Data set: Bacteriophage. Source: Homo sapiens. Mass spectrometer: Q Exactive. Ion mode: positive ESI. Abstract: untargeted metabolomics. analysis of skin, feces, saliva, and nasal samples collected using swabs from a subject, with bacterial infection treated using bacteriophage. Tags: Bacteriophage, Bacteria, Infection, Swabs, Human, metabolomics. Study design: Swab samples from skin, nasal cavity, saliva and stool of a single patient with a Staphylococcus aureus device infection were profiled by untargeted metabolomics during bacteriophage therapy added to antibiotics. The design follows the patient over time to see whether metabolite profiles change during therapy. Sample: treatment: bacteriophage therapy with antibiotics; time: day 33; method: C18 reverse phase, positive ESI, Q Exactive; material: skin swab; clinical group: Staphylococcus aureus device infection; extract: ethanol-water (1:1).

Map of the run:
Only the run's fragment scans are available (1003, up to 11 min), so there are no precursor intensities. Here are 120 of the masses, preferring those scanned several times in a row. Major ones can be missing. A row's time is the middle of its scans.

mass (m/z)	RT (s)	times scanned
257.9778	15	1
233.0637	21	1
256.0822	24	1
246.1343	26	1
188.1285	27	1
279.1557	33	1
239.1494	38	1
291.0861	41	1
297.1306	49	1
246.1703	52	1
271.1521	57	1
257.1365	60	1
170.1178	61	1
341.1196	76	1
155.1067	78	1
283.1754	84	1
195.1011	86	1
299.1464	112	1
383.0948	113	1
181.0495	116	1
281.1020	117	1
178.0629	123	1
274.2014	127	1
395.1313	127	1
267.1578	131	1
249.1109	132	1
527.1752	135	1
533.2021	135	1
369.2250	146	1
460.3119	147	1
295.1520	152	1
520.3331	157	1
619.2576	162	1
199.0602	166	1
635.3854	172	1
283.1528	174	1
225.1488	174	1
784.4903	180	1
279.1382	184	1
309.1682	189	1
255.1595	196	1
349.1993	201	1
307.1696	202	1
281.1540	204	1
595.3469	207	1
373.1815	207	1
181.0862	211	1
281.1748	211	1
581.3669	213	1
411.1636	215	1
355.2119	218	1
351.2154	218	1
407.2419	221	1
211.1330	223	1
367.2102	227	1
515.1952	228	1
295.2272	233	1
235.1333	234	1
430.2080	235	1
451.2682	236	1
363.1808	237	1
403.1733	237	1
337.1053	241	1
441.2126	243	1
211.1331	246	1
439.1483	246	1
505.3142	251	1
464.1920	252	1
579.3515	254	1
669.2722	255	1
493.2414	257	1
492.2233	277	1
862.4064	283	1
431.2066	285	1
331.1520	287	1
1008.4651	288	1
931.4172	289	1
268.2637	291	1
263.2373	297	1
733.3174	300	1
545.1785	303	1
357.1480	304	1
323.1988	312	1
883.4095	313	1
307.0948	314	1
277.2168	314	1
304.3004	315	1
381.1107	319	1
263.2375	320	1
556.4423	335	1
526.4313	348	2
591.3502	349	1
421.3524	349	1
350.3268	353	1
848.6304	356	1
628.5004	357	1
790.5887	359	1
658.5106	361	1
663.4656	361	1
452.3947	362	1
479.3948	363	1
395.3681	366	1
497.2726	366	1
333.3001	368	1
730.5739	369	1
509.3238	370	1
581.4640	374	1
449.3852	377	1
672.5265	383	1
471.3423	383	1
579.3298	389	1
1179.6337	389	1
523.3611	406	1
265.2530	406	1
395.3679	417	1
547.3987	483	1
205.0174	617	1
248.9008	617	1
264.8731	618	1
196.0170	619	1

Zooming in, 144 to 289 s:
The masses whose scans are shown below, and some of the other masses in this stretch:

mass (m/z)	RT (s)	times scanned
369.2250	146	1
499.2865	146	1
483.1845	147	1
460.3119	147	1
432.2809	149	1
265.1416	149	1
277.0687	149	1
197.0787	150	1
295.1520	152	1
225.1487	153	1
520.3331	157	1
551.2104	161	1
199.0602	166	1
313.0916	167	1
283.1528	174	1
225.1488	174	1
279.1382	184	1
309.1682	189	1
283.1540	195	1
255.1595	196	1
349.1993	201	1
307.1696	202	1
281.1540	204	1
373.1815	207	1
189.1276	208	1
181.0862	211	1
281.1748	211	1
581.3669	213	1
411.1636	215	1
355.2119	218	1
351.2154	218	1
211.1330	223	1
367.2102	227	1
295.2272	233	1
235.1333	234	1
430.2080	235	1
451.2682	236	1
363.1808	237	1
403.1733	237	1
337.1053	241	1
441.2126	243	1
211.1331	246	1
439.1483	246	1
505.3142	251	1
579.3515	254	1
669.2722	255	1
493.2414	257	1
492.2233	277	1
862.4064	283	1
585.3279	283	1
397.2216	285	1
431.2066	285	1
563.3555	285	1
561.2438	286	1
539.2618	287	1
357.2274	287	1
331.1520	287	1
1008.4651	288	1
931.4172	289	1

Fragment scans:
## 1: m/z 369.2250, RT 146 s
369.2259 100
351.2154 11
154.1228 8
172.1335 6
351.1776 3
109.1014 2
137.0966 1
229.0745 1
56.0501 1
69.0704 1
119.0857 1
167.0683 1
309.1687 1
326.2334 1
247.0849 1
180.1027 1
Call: Ion formula C18H34NaO6+; adduct and structure open. This scan alone may not settle the call.

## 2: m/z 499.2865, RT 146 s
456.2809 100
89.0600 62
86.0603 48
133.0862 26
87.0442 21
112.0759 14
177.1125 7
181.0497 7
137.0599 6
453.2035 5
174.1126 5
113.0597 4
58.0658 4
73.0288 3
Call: Mass differences fit HNCO to 456.2809. By mass alone: 133.0862 C6H13O3+, 112.0759 C6H10NO+, 89.0600 C4H9O2+, 87.0442 C4H7O2+, 86.0603 C4H8NO+. Commonly read as 133.0862 (polyethylene glycol unit), 89.0600 (polyethylene glycol unit), though other structures fit. Candidate ion formulas, none certain: C21H43N2O11+ 0.36. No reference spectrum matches.

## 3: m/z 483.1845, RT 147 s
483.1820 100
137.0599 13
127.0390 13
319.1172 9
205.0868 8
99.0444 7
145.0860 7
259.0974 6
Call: [M+Na]+ of C21H32O11; a weak lead is CC(CCc1ccc(O)cc1)OC1OC(COC2OCC(O)(CO)C2O)C(O)C(O)C1O or something close to it. Class: Fatty Acyls. This ion alone may not settle the call.
Peak assignments:
- m/z 483.1820 C21H32NaO11+ (precursor)
- m/z 259.0974 C15H15O4+
- m/z 205.0868 C12H13O3+
- m/z 145.0860 C7H13O3+
- m/z 137.0599 C8H9O2+
- m/z 127.0390 C6H7O3+
- m/z 99.0444 C5H7O2+

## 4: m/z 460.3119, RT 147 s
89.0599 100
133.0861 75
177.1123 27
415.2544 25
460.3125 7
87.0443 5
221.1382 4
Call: [M+NH4]+ of C20H42O10; best candidate, uncertain: PEG-10EO, CCOCCOCCOCCOCCOCCOCCOCCOCCOCCO. Class: Organooxygen compounds.
Peak assignments:
- m/z 460.3125 C20H46NO10+ (precursor)
- m/z 415.2544 C18H39O10+ (loss of C2H7N)
- m/z 221.1382 C10H21O5+
- m/z 177.1123 C8H17O4+
- m/z 133.0861 C6H13O3+
- m/z 89.0599 C4H9O2+
- m/z 87.0443 C4H7O2+
Possible structures for C20H42O10 [M+NH4]+ (probability):
- 0.55 PEG-10EO, CCOCCOCCOCCOCCOCCOCCOCCOCCOCCO
- 0.45 something else

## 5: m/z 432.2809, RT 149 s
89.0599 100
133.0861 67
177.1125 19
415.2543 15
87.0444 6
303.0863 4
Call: [M+NH4]+ of C18H38O10, probably Nonaethylene glycol, OCCOCCOCCOCCOCCOCCOCCOCCOCCO. Class: Organooxygen compounds.
Peak assignments:
- m/z 415.2543 C18H39O10+ (loss of NH3)
- m/z 177.1125 C8H17O4+ (*CCOCCOCCOCCO)
- m/z 133.0861 C6H13O3+ (*CCOCCOCCO)
- m/z 89.0599 C4H9O2+ (*CCOCCO)
- m/z 87.0444 C4H7O2+
Possible structures for C18H38O10 [M+NH4]+ (probability):
- 0.88 Nonaethylene glycol, OCCOCCOCCOCCOCCOCCOCCOCCOCCO
- 0.12 something else

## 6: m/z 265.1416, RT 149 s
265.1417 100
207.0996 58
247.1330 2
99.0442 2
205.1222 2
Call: Likely formula C13H22O4 ([M+Na]+, ion C13H22NaO4+).
Peak assignments:
- m/z 265.1417 C13H22NaO4+ (precursor)
- m/z 207.0996 C10H16NaO3+ (loss of C3H6O)

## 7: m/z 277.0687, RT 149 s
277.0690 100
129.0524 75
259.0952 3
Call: [M+Na]+ of C12H14O6; best candidate, uncertain: 2-[2-(2-hydroxyethoxy)ethoxycarbonyl]benzoic acid, O=C(O)c1ccccc1C(=O)OCCOCCO. Class: Benzene and substituted derivatives.
Peak assignments:
- m/z 277.0690 C12H14NaO6+ (precursor)
- m/z 129.0524 C4H10NaO3+
Possible structures for C12H14O6 [M+Na]+ (probability):
- 0.62 2-[2-(2-hydroxyethoxy)ethoxycarbonyl]benzoic acid, O=C(O)c1ccccc1C(=O)OCCOCCO
- 0.38 something else

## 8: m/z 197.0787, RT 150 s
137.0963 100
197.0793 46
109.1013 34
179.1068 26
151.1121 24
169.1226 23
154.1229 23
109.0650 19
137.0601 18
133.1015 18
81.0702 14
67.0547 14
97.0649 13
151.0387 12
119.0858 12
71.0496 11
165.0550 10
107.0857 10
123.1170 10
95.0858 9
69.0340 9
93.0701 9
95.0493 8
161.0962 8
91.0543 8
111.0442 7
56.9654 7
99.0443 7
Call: Best ion formula, uncertain: C8H14NaO4+. Much of the strong signal is not assigned to this ion.

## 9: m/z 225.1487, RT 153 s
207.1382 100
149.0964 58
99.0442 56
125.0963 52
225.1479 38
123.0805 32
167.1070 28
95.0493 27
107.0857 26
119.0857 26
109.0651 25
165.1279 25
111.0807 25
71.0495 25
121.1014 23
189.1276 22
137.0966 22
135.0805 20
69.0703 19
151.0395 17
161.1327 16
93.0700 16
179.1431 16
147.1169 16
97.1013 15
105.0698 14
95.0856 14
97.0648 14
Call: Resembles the [M+H-H2O]+ spectrum of 2-(6-hydroxy-6-methyloctyl)-2H-furan-5-one (CCC(C)(O)CCCCCC1C=CC(=O)O1, m/z 209.1536); the precursor differs by +O. Ion formula C13H21O3+. The formula is firmer than the structure.
Peak assignments:
- m/z 225.1479 C13H21O3+ (precursor)
- m/z 207.1382 C13H19O2+ (loss of H2O)
- m/z 189.1276 C13H17O+ (loss of 2 H2O)
- m/z 179.1431 C12H19O+ (loss of CH2O2)
- m/z 167.1070 C10H15O2+ (loss of C3H6O)
- m/z 165.1279 C11H17O+ (loss of C2H4O2)
- m/z 149.0964 C10H13O+ (loss of C3H8O2)
- m/z 147.1169 C11H15+ (loss of C2H6O3)
- m/z 137.0966 C9H13O+ (loss of C4H8O2)
- m/z 135.0805 C9H11O+ (loss of C4H10O2)
- m/z 125.0963 C8H13O+
- m/z 123.0805 C8H11O+
- m/z 121.1014 C9H13+
- m/z 119.0857 C9H11+
- m/z 111.0807 C7H11O+
- m/z 109.0651 C7H9O+
- m/z 107.0857 C8H11+
- m/z 105.0698 C8H9+
- m/z 99.0442 C5H7O2+
- m/z 97.1013 C7H13+
- m/z 97.0648 C6H9O+
- m/z 95.0856 C7H11+
- m/z 95.0493 C6H7O+
- m/z 93.0700 C7H9+
- m/z 71.0495 C4H7O+
- m/z 69.0703 C5H9+

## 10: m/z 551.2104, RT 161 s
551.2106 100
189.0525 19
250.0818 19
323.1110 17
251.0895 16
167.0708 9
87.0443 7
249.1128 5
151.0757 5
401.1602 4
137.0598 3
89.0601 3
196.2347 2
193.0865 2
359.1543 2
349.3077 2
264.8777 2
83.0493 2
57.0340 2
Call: Likely formula C25H36O12 ([M+Na]+, ion C25H36NaO12+).
Peak assignments:
- m/z 551.2106 C25H36NaO12+ (precursor)
- m/z 401.1602 C22H25O7+
- m/z 359.1543 C13H27O11+
- m/z 323.1110 C14H20NaO7+
- m/z 251.0895 C11H16NaO5+
- m/z 250.0818 C11H15NaO5+•
- m/z 249.1128 C14H17O4+
- m/z 193.0865 C11H13O3+
- m/z 189.0525 C9H10NaO3+
- m/z 167.0708 C9H11O3+
- m/z 151.0757 C9H11O2+
- m/z 137.0598 C8H9O2+
- m/z 89.0601 C4H9O2+
- m/z 87.0443 C4H7O2+
- m/z 83.0493 C5H7O+
- m/z 57.0340 C3H5O+
Possible structures for C25H36O12 [M+Na]+ (probability):
- 0.13 COc1cc(C(O)C(CO)Oc2c(OC)cc(CC(O)CO)cc2OC)cc(OC)c1OC(CO)CO (in silico)
- 0.87 something else

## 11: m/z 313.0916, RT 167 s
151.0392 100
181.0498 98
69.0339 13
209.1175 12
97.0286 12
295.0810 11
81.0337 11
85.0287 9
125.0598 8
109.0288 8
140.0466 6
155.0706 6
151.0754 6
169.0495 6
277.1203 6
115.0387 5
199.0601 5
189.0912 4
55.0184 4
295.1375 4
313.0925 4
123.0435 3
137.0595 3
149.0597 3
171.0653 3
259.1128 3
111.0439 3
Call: Ion formula C14H17O8+; adduct and structure open.
Peak assignments:
- m/z 313.0925 C14H17O8+ (precursor)
- m/z 295.0810 C14H15O7+ (loss of H2O)
- m/z 199.0601 C9H11O5+
- m/z 181.0498 C9H9O4+
- m/z 169.0495 C8H9O4+
- m/z 155.0706 C8H11O3+
- m/z 151.0754 C9H11O2+
- m/z 151.0392 C8H7O3+
- m/z 125.0598 C7H9O2+
- m/z 115.0387 C5H7O3+
- m/z 109.0288 C6H5O2+
- m/z 97.0286 C5H5O2+
- m/z 85.0287 C4H5O2+
- m/z 81.0337 C5H5O+
- m/z 69.0339 C4H5O+

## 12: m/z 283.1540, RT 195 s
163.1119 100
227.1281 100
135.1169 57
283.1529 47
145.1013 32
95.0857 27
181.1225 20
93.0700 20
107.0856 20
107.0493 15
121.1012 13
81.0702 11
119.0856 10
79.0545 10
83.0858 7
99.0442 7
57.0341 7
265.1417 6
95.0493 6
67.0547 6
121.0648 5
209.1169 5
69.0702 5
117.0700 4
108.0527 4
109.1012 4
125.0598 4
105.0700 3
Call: Ion formula C15H23O5+; adduct and structure open.
Peak assignments:
- m/z 283.1529 C15H23O5+ (precursor)
- m/z 227.1281 C12H19O4+ (loss of C3H4O)
- m/z 209.1169 C12H17O3+ (loss of C3H6O2)
- m/z 181.1225 C11H17O2+
- m/z 163.1119 C11H15O+
- m/z 145.1013 C11H13+
- m/z 135.1169 C10H15+
- m/z 121.1012 C9H13+
- m/z 121.0648 C8H9O+
- m/z 119.0856 C9H11+
- m/z 117.0700 C9H9+
- m/z 107.0856 C8H11+
- m/z 107.0493 C7H7O+
- m/z 99.0442 C5H7O2+
- m/z 95.0857 C7H11+
- m/z 95.0493 C6H7O+
- m/z 93.0700 C7H9+
- m/z 83.0858 C6H11+
- m/z 81.0702 C6H9+
- m/z 79.0545 C6H7+
- m/z 69.0702 C5H9+
- m/z 67.0547 C5H7+
- m/z 57.0341 C3H5O+

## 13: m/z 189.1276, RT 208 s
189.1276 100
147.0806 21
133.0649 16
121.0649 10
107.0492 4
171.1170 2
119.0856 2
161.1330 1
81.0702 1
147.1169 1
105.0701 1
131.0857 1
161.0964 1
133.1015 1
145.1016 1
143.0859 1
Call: Level 3: related to the [M+H-H2O]+ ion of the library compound, Cc1ccc2c(c1)C1(C(C)C)CCC2(C)OO1, with -C2H2 (-26.0157 Da). That gives C13H17O+. Treat the relationship as a lead only.
Peak assignments:
- m/z 189.1276 C13H17O+ (precursor)
- m/z 171.1170 C13H15+ (loss of H2O)
- m/z 161.1330 C12H17+ (loss of CO)
- m/z 161.0964 C11H13O+ (loss of C2H4)
- m/z 147.1169 C11H15+ (loss of C2H2O)
- m/z 147.0806 C10H11O+ (loss of C3H6)
- m/z 145.1016 C11H13+ (loss of C2H4O)
- m/z 133.1015 C10H13+ (loss of C3H4O)
- m/z 133.0649 C9H9O+ (loss of C4H8)
- m/z 131.0857 C10H11+ (loss of C3H6O)
- m/z 121.0649 C8H9O+ (loss of C5H8)
- m/z 119.0856 C9H11+ (loss of C4H6O)
- m/z 105.0701 C8H9+ (loss of C5H8O)
- m/z 81.0702 C6H9+

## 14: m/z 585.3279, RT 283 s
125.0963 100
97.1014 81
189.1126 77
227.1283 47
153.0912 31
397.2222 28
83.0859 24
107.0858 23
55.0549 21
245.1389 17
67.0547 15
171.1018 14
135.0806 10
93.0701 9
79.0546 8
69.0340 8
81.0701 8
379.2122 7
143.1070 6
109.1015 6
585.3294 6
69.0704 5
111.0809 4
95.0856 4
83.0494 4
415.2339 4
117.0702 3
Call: Best ion formula, uncertain: C30H49O11+.
Peak assignments:
- m/z 585.3294 C30H49O11+ (precursor)
- m/z 415.2339 C21H35O8+
- m/z 397.2222 C21H33O7+
- m/z 379.2122 C21H31O6+
- m/z 245.1389 C12H21O5+
- m/z 227.1283 C12H19O4+
- m/z 189.1126 C9H17O4+
- m/z 171.1018 C9H15O3+
- m/z 153.0912 C9H13O2+
- m/z 143.1070 C8H15O2+
- m/z 135.0806 C9H11O+
- m/z 125.0963 C8H13O+
- m/z 111.0809 C7H11O+
- m/z 109.1015 C8H13+
- m/z 107.0858 C8H11+
- m/z 97.1014 C7H13+
- m/z 95.0856 C7H11+
- m/z 93.0701 C7H9+
- m/z 83.0859 C6H11+
- m/z 83.0494 C5H7O+
- m/z 81.0701 C6H9+
- m/z 79.0546 C6H7+
- m/z 69.0704 C5H9+
- m/z 69.0340 C4H5O+
- m/z 67.0547 C5H7+
- m/z 55.0549 C4H7+

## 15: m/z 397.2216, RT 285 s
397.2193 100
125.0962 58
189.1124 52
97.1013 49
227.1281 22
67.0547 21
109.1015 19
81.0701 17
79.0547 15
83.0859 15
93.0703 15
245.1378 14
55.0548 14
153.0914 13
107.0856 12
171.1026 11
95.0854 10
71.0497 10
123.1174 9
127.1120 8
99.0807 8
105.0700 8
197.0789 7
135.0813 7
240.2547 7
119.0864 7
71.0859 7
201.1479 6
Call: By mass alone: 153.0914 C9H13O2+, 127.1120 C8H15O+, 125.0962 C8H13O+, 123.1174 C9H15+, 109.1015 C8H13+, 107.0856 C8H11+, 105.0700 C8H9+, 99.0807 C6H11O+, 97.1013 C7H13+, 95.0854 C7H11+, 93.0703 C7H9+, 83.0859 C6H11+, 81.0701 C6H9+, 79.0547 C6H7+, 71.0859 C5H11+, 71.0497 C4H7O+, 67.0547 C5H7+, 55.0548 C4H7+. Candidate ion formulas, none certain: C21H33O7+ 0.38. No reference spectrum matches.

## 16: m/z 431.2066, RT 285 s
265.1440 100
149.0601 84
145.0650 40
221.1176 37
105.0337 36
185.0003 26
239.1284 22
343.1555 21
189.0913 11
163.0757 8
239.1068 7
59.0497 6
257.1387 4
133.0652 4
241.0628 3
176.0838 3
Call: Best ion formula, uncertain: C24H31O7+. This ion alone may not settle the call.
Peak assignments:
- m/z 343.1555 C20H23O5+ (loss of C4H8O2)
- m/z 265.1440 C15H21O4+
- m/z 257.1387 C13H21O5+
- m/z 239.1284 C13H19O4+
- m/z 239.1068 C16H15O2+
- m/z 221.1176 C13H17O3+
- m/z 189.0913 C12H13O2+
- m/z 163.0757 C10H11O2+
- m/z 149.0601 C9H9O2+
- m/z 145.0650 C10H9O+
- m/z 133.0652 C9H9O+
- m/z 105.0337 C7H5O+
- m/z 59.0497 C3H7O+

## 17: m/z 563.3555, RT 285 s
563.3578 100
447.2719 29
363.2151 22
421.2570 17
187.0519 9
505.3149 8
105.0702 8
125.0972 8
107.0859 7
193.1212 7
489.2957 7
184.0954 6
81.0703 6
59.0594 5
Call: Likely formula C30H52O8 ([M+Na]+, ion C30H52NaO8+).
Peak assignments:
- m/z 563.3578 C30H52NaO8+ (precursor)
- m/z 505.3149 C27H46NaO7+ (loss of C3H6O)
- m/z 447.2719 C24H40NaO6+
- m/z 421.2570 C22H38NaO6+
- m/z 363.2151 C19H32NaO5+
- m/z 193.1212 C10H18NaO2+
- m/z 125.0972 C8H13O+
- m/z 107.0859 C8H11+
- m/z 105.0702 C8H9+
- m/z 81.0703 C6H9+
Possible structures for C30H52O8 [M+Na]+ (probability):
- 0.23 CC(C)(O)C=CCC(C)(O)C1CCC(C)(C2CCC(C3(C)CCC(C(C)(O)CC=CC(C)(C)OO)O3)O2)O1
- 0.77 something else

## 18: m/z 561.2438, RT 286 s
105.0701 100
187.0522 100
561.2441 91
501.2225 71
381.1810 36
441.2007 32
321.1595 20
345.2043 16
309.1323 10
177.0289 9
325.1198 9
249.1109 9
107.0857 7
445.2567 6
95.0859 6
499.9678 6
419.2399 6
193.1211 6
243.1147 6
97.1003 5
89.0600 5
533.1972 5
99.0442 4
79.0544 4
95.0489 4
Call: Mass differences fit C2H4O2 to 501.2225, C6H12O6 to 381.1810. By mass alone: 107.0857 C8H11+, 105.0701 C8H9+, 95.0859 C7H11+. Formula: undetermined. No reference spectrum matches.

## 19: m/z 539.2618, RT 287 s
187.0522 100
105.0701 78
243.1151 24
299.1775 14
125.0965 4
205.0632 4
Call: By mass alone: 105.0701 C8H9+. Candidate ion formulas, none certain: C29H40NaO8+ 0.32. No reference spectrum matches.

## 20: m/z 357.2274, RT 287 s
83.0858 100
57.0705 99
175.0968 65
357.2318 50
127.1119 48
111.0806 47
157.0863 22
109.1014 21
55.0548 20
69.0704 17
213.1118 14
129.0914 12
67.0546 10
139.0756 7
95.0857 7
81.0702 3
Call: Candidate ion formulas, none certain: C19H33O6+ 0.90. If right, neutral C19H32O6, [M+H]+. If C19H33O6+: assigned product ions: 213.1118 C11H17O4+, 175.0968 C8H15O4+, 157.0863 C8H13O3+, 139.0756 C8H11O2+, 129.0914 C7H13O2+, 127.1119 C8H15O+, 111.0806 C7H11O+, 109.1014 C8H13+, 95.0857 C7H11+, 83.0858 C6H11+, 69.0704 C5H9+, 67.0546 C5H7+, 57.0705 C4H9+, 55.0548 C4H7+. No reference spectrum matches.

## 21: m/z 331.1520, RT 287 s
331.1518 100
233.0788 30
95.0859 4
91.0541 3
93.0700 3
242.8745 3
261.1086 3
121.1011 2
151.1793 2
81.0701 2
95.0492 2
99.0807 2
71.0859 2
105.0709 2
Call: Likely formula C17H24O5 ([M+Na]+, ion C17H24NaO5+).
Peak assignments:
- m/z 331.1518 C17H24NaO5+ (precursor)
- m/z 233.0788 C11H14NaO4+ (loss of C6H10O)
- m/z 121.1011 C9H13+
- m/z 105.0709 C8H9+
- m/z 99.0807 C6H11O+
- m/z 95.0859 C7H11+
- m/z 95.0492 C6H7O+
- m/z 93.0700 C7H9+
- m/z 91.0541 C7H7+
- m/z 81.0701 C6H9+
- m/z 71.0859 C5H11+

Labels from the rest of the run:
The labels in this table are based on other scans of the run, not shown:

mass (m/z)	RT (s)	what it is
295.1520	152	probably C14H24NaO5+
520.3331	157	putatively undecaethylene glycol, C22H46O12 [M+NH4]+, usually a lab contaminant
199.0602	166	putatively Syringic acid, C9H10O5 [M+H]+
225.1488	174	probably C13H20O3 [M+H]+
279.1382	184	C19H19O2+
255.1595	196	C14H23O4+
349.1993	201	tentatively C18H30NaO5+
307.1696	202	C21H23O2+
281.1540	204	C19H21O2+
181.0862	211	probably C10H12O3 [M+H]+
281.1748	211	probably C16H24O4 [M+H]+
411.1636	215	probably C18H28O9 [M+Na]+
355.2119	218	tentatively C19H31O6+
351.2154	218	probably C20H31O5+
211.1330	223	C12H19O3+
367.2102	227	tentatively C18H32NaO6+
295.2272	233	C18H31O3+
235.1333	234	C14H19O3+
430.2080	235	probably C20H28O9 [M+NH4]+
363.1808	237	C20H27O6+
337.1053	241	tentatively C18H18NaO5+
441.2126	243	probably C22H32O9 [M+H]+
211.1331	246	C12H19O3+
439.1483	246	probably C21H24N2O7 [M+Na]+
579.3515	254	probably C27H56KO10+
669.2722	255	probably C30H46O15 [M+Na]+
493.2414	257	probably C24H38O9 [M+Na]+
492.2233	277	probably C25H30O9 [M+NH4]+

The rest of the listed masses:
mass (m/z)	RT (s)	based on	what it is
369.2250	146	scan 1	probably C18H34NaO6+
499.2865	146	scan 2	unlabelled
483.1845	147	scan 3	tentatively CC(CCc1ccc(O)cc1)OC1OC(COC2OCC(O)(CO)C2O)C(O)C(O)C1O or an isomer, C21H32O11 [M+Na]+
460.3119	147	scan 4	tentatively PEG-10EO, C20H42O10 [M+NH4]+, usually a lab contaminant
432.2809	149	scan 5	likely Nonaethylene glycol, C18H38O10 [M+NH4]+, usually a lab contaminant
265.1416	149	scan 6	probably C13H22O4 [M+Na]+
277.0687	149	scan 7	tentatively 2-[2-(2-hydroxyethoxy)ethoxycarbonyl]benzoic acid, C12H14O6 [M+Na]+, usually a lab contaminant
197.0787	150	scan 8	tentatively C8H14NaO4+ (the spectrum may be mixed)
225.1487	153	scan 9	C13H21O3+
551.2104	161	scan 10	probably C25H36O12 [M+Na]+
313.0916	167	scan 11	C14H17O8+
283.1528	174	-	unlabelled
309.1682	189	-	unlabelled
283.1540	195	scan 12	C15H23O5+
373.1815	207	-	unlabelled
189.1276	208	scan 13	C13H17O+
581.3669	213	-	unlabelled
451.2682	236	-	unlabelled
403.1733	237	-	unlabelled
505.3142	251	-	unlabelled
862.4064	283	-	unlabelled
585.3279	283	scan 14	tentatively C30H49O11+
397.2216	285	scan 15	unlabelled
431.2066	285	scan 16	tentatively C24H31O7+
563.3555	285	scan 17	probably C30H52O8 [M+Na]+
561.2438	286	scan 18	unlabelled
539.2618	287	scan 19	unlabelled
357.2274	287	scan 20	unlabelled
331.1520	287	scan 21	probably C17H24O5 [M+Na]+
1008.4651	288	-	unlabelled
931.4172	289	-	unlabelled